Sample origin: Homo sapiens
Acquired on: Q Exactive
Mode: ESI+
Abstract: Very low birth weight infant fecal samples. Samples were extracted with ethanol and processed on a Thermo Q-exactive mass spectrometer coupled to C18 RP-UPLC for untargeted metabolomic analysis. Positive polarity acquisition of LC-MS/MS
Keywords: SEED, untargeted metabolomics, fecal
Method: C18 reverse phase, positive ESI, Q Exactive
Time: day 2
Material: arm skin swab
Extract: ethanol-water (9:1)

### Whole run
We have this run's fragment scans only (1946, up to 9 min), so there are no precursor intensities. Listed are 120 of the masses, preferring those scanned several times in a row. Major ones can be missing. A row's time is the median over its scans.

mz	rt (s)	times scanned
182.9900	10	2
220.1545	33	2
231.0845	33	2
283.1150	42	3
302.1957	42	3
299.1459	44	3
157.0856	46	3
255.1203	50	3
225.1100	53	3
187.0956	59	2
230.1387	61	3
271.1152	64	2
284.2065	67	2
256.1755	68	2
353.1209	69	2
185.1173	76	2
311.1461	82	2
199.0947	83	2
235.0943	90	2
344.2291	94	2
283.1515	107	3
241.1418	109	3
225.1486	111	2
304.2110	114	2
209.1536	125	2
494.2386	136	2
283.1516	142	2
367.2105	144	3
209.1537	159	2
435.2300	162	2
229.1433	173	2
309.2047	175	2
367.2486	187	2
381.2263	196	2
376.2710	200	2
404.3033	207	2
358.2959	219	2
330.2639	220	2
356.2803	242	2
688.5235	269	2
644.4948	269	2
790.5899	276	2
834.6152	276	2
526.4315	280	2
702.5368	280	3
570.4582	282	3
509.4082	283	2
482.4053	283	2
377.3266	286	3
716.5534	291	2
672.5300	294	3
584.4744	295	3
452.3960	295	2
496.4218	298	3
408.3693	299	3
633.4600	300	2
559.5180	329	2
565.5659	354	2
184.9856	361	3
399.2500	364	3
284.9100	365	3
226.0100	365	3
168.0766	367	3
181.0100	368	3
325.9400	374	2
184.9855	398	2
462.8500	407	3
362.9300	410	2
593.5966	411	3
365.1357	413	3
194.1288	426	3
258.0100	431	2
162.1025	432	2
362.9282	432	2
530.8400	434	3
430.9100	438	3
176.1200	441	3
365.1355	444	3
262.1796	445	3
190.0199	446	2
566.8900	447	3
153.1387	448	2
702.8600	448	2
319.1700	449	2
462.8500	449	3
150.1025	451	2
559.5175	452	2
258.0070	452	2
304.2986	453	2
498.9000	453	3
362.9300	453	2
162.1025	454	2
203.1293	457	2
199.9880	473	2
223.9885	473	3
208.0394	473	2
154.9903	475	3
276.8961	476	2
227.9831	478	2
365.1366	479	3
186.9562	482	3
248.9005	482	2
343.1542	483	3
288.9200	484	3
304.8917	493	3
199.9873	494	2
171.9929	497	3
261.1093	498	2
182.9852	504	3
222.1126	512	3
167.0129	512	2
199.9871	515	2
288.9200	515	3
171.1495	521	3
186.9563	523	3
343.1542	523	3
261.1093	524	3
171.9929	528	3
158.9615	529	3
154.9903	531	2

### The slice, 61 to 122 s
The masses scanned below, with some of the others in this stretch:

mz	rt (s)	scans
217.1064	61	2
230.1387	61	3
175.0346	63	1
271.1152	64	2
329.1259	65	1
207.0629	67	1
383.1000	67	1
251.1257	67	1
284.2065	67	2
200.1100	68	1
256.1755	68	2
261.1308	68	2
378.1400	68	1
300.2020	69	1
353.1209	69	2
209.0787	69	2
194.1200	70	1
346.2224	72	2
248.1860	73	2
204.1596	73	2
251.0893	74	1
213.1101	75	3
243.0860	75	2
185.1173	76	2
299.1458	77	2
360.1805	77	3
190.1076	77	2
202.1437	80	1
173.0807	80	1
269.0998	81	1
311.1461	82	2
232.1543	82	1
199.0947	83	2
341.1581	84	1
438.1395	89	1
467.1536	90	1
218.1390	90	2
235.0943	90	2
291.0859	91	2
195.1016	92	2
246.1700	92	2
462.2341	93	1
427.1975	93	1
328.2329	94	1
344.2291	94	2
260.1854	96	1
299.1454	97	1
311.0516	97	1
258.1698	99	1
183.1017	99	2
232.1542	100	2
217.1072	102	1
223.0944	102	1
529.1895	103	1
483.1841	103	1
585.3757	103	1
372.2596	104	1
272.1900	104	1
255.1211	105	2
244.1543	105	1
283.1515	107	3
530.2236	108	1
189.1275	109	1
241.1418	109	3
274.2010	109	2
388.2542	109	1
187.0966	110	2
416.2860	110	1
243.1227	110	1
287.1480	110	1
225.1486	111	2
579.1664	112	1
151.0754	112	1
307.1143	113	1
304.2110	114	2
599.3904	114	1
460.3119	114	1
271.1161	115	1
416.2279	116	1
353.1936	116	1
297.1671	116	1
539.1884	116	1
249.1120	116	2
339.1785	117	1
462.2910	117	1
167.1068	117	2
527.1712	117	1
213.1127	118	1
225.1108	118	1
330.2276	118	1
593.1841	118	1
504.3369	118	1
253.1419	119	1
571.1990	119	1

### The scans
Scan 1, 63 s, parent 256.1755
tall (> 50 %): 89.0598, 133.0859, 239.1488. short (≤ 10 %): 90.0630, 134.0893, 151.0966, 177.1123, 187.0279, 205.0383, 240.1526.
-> Likely pentaethylene glycol, OCCOCCOCCOCCOCCO (C10H22O6, [M+NH4]+). Confidence 0.90. Likely class: Organooxygen compounds.
Ranked candidates for C10H22O6 [M+NH4]+:
  pentaethylene glycol, OCCOCCOCCOCCOCCO, p=0.90
  not listed, p=0.10
Peaks:
  89.0598 C4H9O2+ from *CCOCCO
  133.0859 C6H13O3+ from *CCOCCOCCO
  151.0966 C6H15O4+ from *OCCOCCOCCO
  177.1123 C8H17O4+ from *CCOCCOCCOCCO
  239.1488 C10H23O6+

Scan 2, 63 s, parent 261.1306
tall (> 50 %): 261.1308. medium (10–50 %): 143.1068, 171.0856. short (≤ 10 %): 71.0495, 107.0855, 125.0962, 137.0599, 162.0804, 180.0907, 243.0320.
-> Comes out with scan 1, and together they fit one molecule, C10H22O6, as [M+NH4]+ there and [M+Na]+ here. That would make the ion C10H22NaO6+.
Peaks:
  71.0495 C4H7O+
  107.0855 C8H11+
  125.0962 C8H13O+
  137.0599 C8H9O2+
  143.1068 C8H15O2+
  261.1308 C10H22NaO6+ precursor

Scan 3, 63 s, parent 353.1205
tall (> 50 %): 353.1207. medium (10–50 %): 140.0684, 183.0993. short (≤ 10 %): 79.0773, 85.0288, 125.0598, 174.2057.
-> Best ion formula, uncertain: C15H22NaO8+. Confidence 0.74.
Peaks:
  85.0288 C4H5O2+
  125.0598 C7H9O2+
  183.0993 C8H16NaO3+
  353.1207 C15H22NaO8+ precursor

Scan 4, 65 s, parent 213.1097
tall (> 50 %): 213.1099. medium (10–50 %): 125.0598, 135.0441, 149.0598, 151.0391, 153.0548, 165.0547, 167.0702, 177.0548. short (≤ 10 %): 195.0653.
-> Best ion formula, uncertain: C9H18NaO4+. This spectrum alone may not be enough to confirm it.

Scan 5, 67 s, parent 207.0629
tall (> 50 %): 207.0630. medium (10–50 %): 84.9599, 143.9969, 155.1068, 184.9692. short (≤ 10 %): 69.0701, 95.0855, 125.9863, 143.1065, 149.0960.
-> The ion is C9H12NaO4+. Another ion of the same compound would help confirm this. Much of the strong signal is not assigned to this ion.

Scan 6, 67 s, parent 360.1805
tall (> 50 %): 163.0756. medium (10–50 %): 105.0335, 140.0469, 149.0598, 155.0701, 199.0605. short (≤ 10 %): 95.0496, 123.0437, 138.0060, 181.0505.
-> Best ion formula, uncertain: C20H26NO5+. Confidence 0.81.
Ranked candidates for C20H22O5 [M+NH4]+:
  Di(propylene glycol) dibenzoate, CC(COCC(C)OC(=O)c1ccccc1)OC(=O)c1ccccc1, p=0.31
  2-(2-benzoyloxypropoxy)propyl benzoate, CC(COC(=O)c1ccccc1)OCC(C)OC(=O)c1ccccc1, p=0.10
  3-(3-benzoyloxypropoxy)propyl benzoate, O=C(OCCCOCCCOC(=O)c1ccccc1)c1ccccc1, p=0.09
  2-(1-benzoyloxypropan-2-yloxy)propyl benzoate, CC(COC(=O)c1ccccc1)OC(C)COC(=O)c1ccccc1, p=0.04
  not listed, p=0.46
Peaks:
  95.0496 C6H7O+
  105.0335 C7H5O+
  123.0437 C7H7O2+
  140.0469 C7H8O3+•
  149.0598 C9H9O2+
  155.0701 C8H11O3+
  163.0756 C10H11O2+
  181.0505 C9H9O4+
  199.0605 C9H11O5+

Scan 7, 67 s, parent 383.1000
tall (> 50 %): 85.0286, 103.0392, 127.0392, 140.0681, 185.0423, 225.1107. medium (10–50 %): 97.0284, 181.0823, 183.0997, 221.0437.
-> Small ions: 103.0392 C4H7O3+, 85.0286 C4H5O2+.

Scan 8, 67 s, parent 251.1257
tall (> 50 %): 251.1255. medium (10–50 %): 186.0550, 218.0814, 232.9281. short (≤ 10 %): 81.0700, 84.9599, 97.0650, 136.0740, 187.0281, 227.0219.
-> Best ion formula, uncertain: C12H20NaO4+. Another ion of the same compound would help confirm this.

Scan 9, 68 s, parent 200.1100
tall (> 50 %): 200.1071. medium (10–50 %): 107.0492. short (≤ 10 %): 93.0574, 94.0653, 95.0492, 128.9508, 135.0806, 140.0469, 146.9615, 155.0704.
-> C13H14NO+; most likely C13H13NO as [M+H]+. No structure assigned. Confidence 0.76.
Peaks:
  93.0574 C6H7N+•
  94.0653 C6H8N+
  95.0492 C6H7O+
  107.0492 C7H7O+
  135.0806 C9H11O+
  200.1071 C13H14NO+ precursor

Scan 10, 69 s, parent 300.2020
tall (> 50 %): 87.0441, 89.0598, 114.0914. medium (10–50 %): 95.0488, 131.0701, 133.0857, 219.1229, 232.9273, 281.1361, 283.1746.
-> The ion is C12H30NO7+. Confidence 1.00. Likely class: Organooxygen compounds.
Peaks:
  87.0441 C4H7O2+
  89.0598 C4H9O2+
  95.0488 C6H7O+
  131.0701 C6H11O3+
  133.0857 C6H13O3+
  219.1229 C10H19O5+
  283.1746 C12H27O7+

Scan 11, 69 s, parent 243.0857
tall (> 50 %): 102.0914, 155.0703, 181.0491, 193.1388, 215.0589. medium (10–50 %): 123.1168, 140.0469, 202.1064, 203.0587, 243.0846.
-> C11H15O6+; most likely C11H14O6 as [M+H]+. No structure assigned. Confidence 0.86. Likely class: Organooxygen compounds. This scan alone may not settle the call.
Ranked candidates for C11H14O6 [M+H]+:
  2,3-dihydroxy-1-(4-hydroxy-3,5-dimethoxyphenyl)propan-1-one, COc1cc(C(=O)C(O)CO)cc(OC)c1O, p=0.33
  methyl 2-hydroxy-2-(4-hydroxy-3,5-dimethoxyphenyl)acetate, COC(=O)C(O)c1cc(OC)c(O)c(OC)c1, p=0.03
  not listed, p=0.64
Peaks:
  140.0469 C7H8O3+•
  155.0703 C8H11O3+
  181.0491 C9H9O4+
  243.0846 C11H15O6+ precursor

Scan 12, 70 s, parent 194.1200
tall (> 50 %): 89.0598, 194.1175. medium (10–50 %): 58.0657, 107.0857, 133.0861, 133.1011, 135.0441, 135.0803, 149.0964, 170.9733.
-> C11H16NO2+; most likely C11H15NO2 as [M+H]+. No structure assigned. Confidence 0.82.
Peaks:
  58.0657 C3H8N+
  107.0857 C8H11+
  133.1011 C10H13+
  135.0441 C8H7O2+
  135.0803 C9H11O+
  149.0964 C10H13O+
  194.1175 C11H16NO2+ precursor

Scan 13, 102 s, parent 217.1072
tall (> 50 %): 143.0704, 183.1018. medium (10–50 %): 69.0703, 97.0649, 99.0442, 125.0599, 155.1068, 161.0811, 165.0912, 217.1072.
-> C10H17O5+; most likely C10H16O5 as [M+H]+. No structure assigned. Confidence 0.82.
Peaks:
  69.0703 C5H9+
  97.0649 C6H9O+
  99.0442 C5H7O2+
  125.0599 C7H9O2+
  143.0704 C7H11O3+
  155.1068 C9H15O2+
  161.0811 C7H13O4+
  217.1072 C10H17O5+ precursor

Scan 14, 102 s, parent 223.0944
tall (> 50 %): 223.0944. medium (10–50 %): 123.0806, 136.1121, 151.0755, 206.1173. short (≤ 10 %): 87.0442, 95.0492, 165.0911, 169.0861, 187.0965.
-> C10H16NaO4+; most likely C10H16O4 as [M+Na]+. No structure assigned. This scan alone may not settle the call. Confidence 0.87.
Peaks:
  87.0442 C4H7O2+
  95.0492 C6H7O+
  123.0806 C8H11O+
  151.0755 C9H11O2+
  165.0911 C10H13O2+
  169.0861 C9H13O3+
  187.0965 C9H15O4+
  223.0944 C10H16NaO4+ precursor

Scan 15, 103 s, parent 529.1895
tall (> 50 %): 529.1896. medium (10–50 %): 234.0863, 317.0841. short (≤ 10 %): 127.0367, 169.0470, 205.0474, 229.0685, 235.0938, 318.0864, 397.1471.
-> C22H34NaO13+; most likely C22H34O13 as [M+Na]+. No structure assigned. Confidence 0.93.
Peaks:
  127.0367 C4H8NaO3+
  169.0470 C6H10NaO4+
  205.0474 C9H10NaO4+
  229.0685 C8H14NaO6+
  234.0863 C11H15NaO4+•
  235.0938 C11H16NaO4+
  317.0841 C11H18NaO9+
  397.1471 C17H26NaO9+
  529.1896 C22H34NaO13+ precursor

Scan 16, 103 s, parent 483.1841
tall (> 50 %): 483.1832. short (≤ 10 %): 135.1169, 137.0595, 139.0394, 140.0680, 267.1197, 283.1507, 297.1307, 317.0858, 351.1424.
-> Mass differences fit C5H8O4 to 351.1424. Small ions: 139.0394 C7H7O3+, 135.1169 C10H15+.

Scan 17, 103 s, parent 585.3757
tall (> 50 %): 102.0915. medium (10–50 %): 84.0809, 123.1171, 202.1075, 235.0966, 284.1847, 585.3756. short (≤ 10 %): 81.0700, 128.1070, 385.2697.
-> Best ion formula, uncertain: C30H53N2O9+. This scan alone may not settle the call. Confidence 0.73.
Ranked candidates for C30H52N2O9 [M+H]+:
  CC1(C)CC(O)CC(C)(C)N1CCOC(=O)CCC(=O)OC1CC(C)(C)N(CCOC(=O)CCC(=O)O)C(C)(C)C1 (in silico), p=0.10
  not listed, p=0.90
Peaks:
  81.0700 C6H9+
  84.0809 C5H10N+
  102.0915 C5H12NO+
  123.1171 C9H15+
  128.1070 C7H14NO+
  202.1075 C9H16NO4+
  235.0966 C13H15O4+
  284.1847 C15H26NO4+
  385.2697 C20H37N2O5+
  585.3756 C30H53N2O9+ precursor

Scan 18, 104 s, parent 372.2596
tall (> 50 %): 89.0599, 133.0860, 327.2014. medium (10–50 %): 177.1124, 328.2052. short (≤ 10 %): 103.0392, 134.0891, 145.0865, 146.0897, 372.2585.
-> C16H38NO8+; most likely C16H34O8 as [M+NH4]+. No structure assigned. Confidence 0.87. Likely class: Organooxygen compounds.
Peaks:
  89.0599 C4H9O2+
  103.0392 C4H7O3+
  133.0860 C6H13O3+
  145.0865 C7H13O3+
  177.1124 C8H17O4+
  327.2014 C14H31O8+
  372.2585 C16H38NO8+ precursor

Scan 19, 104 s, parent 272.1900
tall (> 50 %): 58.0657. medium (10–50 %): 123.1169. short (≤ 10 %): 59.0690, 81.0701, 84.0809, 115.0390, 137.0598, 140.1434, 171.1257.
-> Small ions: 140.1434 C9H18N+, 123.1169 C9H15+, 84.0809 C5H10N+, 81.0701 C6H9+, 58.0657 C3H8N+.

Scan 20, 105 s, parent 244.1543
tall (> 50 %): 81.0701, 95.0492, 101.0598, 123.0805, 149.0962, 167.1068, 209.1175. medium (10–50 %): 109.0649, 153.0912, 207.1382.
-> C12H22NO4+; most likely C12H18O4 as [M+NH4]+. No structure assigned. Confidence 0.86.
Peaks:
  81.0701 C6H9+
  95.0492 C6H7O+
  101.0598 C5H9O2+
  109.0649 C7H9O+
  123.0805 C8H11O+
  149.0962 C10H13O+
  153.0912 C9H13O2+
  167.1068 C10H15O2+
  209.1175 C12H17O3+

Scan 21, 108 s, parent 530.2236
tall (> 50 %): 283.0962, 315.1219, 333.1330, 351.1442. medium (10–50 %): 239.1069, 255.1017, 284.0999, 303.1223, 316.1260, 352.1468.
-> Best ion formula, uncertain: C24H36NO12+. Confidence 0.59.
Peaks:
  239.1069 C16H15O2+
  255.1017 C16H15O3+
  283.0962 C17H15O4+
  303.1223 C17H19O5+
  333.1330 C18H21O6+
  351.1442 C18H23O7+

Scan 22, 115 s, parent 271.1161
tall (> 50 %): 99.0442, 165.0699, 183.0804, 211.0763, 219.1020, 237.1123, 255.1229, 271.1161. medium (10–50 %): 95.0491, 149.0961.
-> Best ion formula, uncertain: C13H19O6+. This scan alone may not settle the call. Confidence 0.61.
Peaks:
  95.0491 C6H7O+
  99.0442 C5H7O2+
  149.0961 C10H13O+
  271.1161 C13H19O6+ precursor

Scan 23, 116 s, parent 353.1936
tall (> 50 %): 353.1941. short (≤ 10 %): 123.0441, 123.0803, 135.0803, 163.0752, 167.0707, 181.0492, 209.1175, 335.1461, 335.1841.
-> C17H30NaO6+; most likely C17H30O6 as [M+Na]+. No structure assigned. Confidence 0.76.
Peaks:
  123.0441 C7H7O2+
  123.0803 C8H11O+
  135.0803 C9H11O+
  163.0752 C10H11O2+
  167.0707 C9H11O3+
  181.0492 C9H9O4+
  209.1175 C12H17O3+
  335.1841 C17H28NaO5+
  353.1941 C17H30NaO6+ precursor

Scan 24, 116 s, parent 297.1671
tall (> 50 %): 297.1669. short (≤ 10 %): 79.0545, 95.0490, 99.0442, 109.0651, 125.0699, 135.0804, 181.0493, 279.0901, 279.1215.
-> Best ion formula, uncertain: C14H26NaO5+. Confidence 0.59.
Peaks:
  79.0545 C6H7+
  95.0490 C6H7O+
  99.0442 C5H7O2+
  109.0651 C7H9O+
  135.0804 C9H11O+
  297.1669 C14H26NaO5+ precursor

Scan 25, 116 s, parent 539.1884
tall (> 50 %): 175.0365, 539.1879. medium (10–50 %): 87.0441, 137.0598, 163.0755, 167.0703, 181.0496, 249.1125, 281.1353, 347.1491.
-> C27H32NaO10+; most likely C27H32O10 as [M+Na]+. No structure assigned. Another ion of the same compound would help confirm this. Confidence 0.74.
Peaks:
  87.0441 C4H7O2+
  137.0598 C8H9O2+
  163.0755 C10H11O2+
  167.0703 C9H11O3+
  175.0365 C8H8NaO3+
  181.0496 C9H9O4+
  249.1125 C14H17O4+
  281.1353 C13H22NaO5+
  347.1491 C19H23O6+
  539.1879 C27H32NaO10+ precursor

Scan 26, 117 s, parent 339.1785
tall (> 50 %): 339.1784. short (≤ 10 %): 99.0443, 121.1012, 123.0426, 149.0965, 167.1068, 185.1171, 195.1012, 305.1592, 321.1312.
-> Best ion formula, uncertain: C18H27O6+. This scan alone may not settle the call. Confidence 0.77.
Peaks:
  99.0443 C5H7O2+
  121.1012 C9H13+
  149.0965 C10H13O+
  167.1068 C10H15O2+
  185.1171 C10H17O3+
  195.1012 C11H15O3+
  339.1784 C18H27O6+ precursor

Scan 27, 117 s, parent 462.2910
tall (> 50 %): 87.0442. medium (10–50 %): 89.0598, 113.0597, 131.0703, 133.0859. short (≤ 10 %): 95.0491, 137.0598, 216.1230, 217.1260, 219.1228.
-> C19H44NO11+; most likely C19H40O11 as [M+NH4]+. No structure assigned. Confidence 0.74. Likely class: Organooxygen compounds.
Ranked candidates for C19H40O11 [M+NH4]+:
  COC(O)COCCOCCOCCOCCOCCOCCOCCOCCO, p=0.18
  OCCOCCOCCOCCOCCOCCOCCOCCOCCOCO, p=0.05
  not listed, p=0.77
Peaks:
  87.0442 C4H7O2+
  89.0598 C4H9O2+
  95.0491 C6H7O+
  113.0597 C6H9O2+
  131.0703 C6H11O3+
  133.0859 C6H13O3+
  137.0598 C8H9O2+
  216.1230 C10H18NO4+
  219.1228 C10H19O5+

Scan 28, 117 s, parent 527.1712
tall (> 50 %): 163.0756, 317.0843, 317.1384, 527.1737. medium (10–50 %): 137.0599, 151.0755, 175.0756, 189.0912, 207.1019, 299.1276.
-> Ranked ion formulas (unconfirmed): C19H31N2O15+, score 0.27.

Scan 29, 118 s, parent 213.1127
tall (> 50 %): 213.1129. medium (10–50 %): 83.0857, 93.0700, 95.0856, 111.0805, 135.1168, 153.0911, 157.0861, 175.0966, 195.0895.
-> Best ion formula, uncertain: C11H17O4+. Confidence 0.88.
Peaks:
  83.0857 C6H11+
  93.0700 C7H9+
  95.0856 C7H11+
  111.0805 C7H11O+
  135.1168 C10H15+
  153.0911 C9H13O2+
  157.0861 C8H13O3+
  175.0966 C8H15O4+
  213.1129 C11H17O4+ precursor

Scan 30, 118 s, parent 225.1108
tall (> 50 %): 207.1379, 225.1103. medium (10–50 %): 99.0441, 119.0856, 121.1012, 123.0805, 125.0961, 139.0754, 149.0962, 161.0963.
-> Small ions: 121.1012 C9H13+, 119.0856 C9H11+.

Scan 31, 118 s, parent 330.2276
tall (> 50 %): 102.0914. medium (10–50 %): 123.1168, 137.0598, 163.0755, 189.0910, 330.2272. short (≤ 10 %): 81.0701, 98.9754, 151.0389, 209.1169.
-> Best ion formula, uncertain: C17H32NO5+. This scan alone may not settle the call. Confidence 0.80.
Peaks:
  81.0701 C6H9+
  102.0914 C5H12NO+
  123.1168 C9H15+
  137.0598 C8H9O2+
  151.0389 C8H7O3+
  163.0755 C10H11O2+
  330.2272 C17H32NO5+ precursor

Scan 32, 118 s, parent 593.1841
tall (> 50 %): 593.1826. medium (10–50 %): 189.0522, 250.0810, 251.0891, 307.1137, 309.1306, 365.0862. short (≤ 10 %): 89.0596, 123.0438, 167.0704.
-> C26H34NaO14+; most likely C26H34O14 as [M+Na]+. No structure assigned. Confidence 0.98.
Ranked candidates for C26H34O14 [M+Na]+:
  COc1cc(C(=O)OCC2OC(Oc3c(OC)cc(CC(O)CO)cc3OC)C(O)C(O)C2O)cc(OC)c1O (in silico), p=0.12
  not listed, p=0.88
Peaks:
  89.0596 C4H9O2+
  123.0438 C7H7O2+
  167.0704 C9H11O3+
  189.0522 C9H10NaO3+
  250.0810 C11H15NaO5+•
  251.0891 C11H16NaO5+
  309.1306 C14H22NaO6+
  593.1826 C26H34NaO14+ precursor

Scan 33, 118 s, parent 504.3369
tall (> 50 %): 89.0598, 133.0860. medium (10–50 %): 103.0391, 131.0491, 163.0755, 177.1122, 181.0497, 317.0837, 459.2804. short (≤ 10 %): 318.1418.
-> C22H50NO11+; most likely C22H46O11 as [M+NH4]+. No structure assigned. Confidence 0.81. Likely class: Organooxygen compounds.
Ranked candidates for C22H46O11 [M+NH4]+:
  CCOCCOCCOCCOCCOCCOCCOCCOCCOCCOCCO, p=0.09
  OCCOCCOCCOCCOCCCCOCCOCCOCCOCCOCCO, p=0.06
  not listed, p=0.85
Peaks:
  89.0598 C4H9O2+
  103.0391 C4H7O3+
  131.0491 C9H7O+
  133.0860 C6H13O3+
  163.0755 C10H11O2+
  177.1122 C8H17O4+
  181.0497 C9H9O4+
  459.2804 C20H43O11+

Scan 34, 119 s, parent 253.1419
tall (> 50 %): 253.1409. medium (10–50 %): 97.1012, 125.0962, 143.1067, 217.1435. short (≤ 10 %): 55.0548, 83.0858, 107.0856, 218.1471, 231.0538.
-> Small ions: 107.0856 C8H11+, 97.1012 C7H13+, 83.0858 C6H11+, 55.0548 C4H7+.

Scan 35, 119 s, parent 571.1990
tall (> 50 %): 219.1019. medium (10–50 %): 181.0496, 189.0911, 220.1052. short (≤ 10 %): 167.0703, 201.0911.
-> Elutes with scan 32, and the two masses fit one molecule, C26H34O14, as [M+Na]+ there and [M+H]+ here. The ion is then C26H35O14+.
Peaks:
  181.0496 C9H9O4+
  189.0911 C12H13O2+
  219.1019 C13H15O3+

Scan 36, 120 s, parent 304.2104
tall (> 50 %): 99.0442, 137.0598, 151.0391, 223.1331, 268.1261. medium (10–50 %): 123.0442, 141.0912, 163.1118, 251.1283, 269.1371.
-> Unassigned.

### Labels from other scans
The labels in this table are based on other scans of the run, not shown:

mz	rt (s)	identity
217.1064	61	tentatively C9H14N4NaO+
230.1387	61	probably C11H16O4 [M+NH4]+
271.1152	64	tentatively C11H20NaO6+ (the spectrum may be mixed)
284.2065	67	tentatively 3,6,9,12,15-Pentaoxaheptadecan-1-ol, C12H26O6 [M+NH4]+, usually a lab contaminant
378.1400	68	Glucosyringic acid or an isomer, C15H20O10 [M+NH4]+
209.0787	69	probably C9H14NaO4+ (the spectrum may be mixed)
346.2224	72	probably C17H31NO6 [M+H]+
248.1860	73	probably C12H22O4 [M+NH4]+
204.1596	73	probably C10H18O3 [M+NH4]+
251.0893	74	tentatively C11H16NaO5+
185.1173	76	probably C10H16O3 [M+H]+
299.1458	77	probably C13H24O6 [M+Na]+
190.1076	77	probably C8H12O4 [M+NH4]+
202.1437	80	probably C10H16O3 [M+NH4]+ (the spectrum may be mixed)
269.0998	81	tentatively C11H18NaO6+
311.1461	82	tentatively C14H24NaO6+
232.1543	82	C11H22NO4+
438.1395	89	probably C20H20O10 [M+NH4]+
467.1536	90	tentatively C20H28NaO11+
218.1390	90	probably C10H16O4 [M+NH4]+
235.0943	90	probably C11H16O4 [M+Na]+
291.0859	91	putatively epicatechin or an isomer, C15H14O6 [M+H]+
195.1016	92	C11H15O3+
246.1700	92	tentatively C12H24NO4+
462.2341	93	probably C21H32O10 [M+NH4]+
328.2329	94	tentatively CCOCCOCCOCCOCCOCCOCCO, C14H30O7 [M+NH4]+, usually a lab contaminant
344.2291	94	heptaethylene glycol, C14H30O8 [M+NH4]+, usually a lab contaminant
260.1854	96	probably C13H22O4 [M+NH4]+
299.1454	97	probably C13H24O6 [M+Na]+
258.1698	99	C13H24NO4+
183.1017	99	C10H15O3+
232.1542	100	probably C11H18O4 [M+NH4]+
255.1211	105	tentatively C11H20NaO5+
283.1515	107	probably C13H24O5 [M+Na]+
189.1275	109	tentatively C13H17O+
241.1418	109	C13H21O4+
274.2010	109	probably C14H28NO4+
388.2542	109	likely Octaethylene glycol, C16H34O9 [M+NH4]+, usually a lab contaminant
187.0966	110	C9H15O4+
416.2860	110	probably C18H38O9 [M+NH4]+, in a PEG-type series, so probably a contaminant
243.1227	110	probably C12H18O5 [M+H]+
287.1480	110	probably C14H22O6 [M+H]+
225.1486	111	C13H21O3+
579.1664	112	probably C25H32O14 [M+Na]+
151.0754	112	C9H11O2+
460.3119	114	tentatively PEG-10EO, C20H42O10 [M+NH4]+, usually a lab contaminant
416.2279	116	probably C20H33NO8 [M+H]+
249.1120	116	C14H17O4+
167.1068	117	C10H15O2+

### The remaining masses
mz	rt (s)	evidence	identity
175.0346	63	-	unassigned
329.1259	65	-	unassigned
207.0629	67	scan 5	probably C9H12NaO4+ (the spectrum may be mixed)
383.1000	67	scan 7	unassigned
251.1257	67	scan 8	tentatively C12H20NaO4+
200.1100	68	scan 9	probably C13H13NO [M+H]+
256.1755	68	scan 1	likely pentaethylene glycol, C10H22O6 [M+NH4]+, usually a lab contaminant
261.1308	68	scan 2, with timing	probably [M+Na]+ of the molecule that gives 256.1755 (likely pentaethylene glycol), usually a lab contaminant
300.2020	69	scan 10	C12H30NO7+
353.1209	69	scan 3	tentatively C15H22NaO8+
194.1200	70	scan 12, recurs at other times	probably C11H15NO2 [M+H]+ (perhaps background, or a peak's tail)
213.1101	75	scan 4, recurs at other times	tentatively C9H18NaO4+ (perhaps background, or a peak's tail)
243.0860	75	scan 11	probably C11H14O6 [M+H]+
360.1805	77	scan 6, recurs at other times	tentatively C20H26NO5+ (perhaps background, or a peak's tail)
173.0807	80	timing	probably [M+H]+ of the molecule that gives 190.1076 (C8H12O4)
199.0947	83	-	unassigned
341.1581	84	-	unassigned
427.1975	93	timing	probably [M+H-H2O]+ of the molecule that gives 462.2341 (C21H32O10)
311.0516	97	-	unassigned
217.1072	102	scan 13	probably C10H16O5 [M+H]+
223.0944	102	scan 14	probably C10H16O4 [M+Na]+
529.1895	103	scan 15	probably C22H34O13 [M+Na]+
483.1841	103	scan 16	unassigned
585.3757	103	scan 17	tentatively C30H53N2O9+
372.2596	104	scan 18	probably C16H34O8 [M+NH4]+, in a PEG-type series, so probably a contaminant
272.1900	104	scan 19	unassigned
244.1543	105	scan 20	probably C12H18O4 [M+NH4]+
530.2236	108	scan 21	tentatively C24H36NO12+
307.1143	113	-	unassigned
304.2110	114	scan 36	unassigned
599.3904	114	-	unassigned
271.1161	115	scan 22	tentatively C13H19O6+
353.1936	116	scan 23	probably C17H30O6 [M+Na]+
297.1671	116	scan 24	tentatively C14H26NaO5+
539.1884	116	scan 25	probably C27H32O10 [M+Na]+
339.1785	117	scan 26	tentatively C18H27O6+
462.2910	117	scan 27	probably C19H40O11 [M+NH4]+
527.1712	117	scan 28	unassigned
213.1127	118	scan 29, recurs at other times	tentatively C11H17O4+ (perhaps background, or a peak's tail)
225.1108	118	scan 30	unassigned
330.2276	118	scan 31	tentatively C17H32NO5+
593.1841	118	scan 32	probably C26H34O14 [M+Na]+
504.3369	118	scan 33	probably C22H46O11 [M+NH4]+, in a PEG-type series, so probably a contaminant
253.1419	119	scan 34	unassigned
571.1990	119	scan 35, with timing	probably [M+H]+ of the molecule that gives 593.1841 (C26H34O14)

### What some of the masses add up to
- At 68 s, 2 masses probably come from one molecule, likely pentaethylene glycol (C10H22O6), usually a lab contaminant: 256.1755 [M+NH4]+ and 261.1308 [M+Na]+.
- At 77 s, 2 masses probably come from one molecule, C8H12O4: 190.1076 [M+NH4]+ and 173.0807 [M+H]+.
- At 93 s, 2 masses probably come from one molecule, C21H32O10: 462.2341 [M+NH4]+ and 427.1975 [M+H-H2O]+.
- At 118 s, 2 masses probably come from one molecule, C26H34O14: 593.1841 [M+Na]+ and 571.1990 [M+H]+.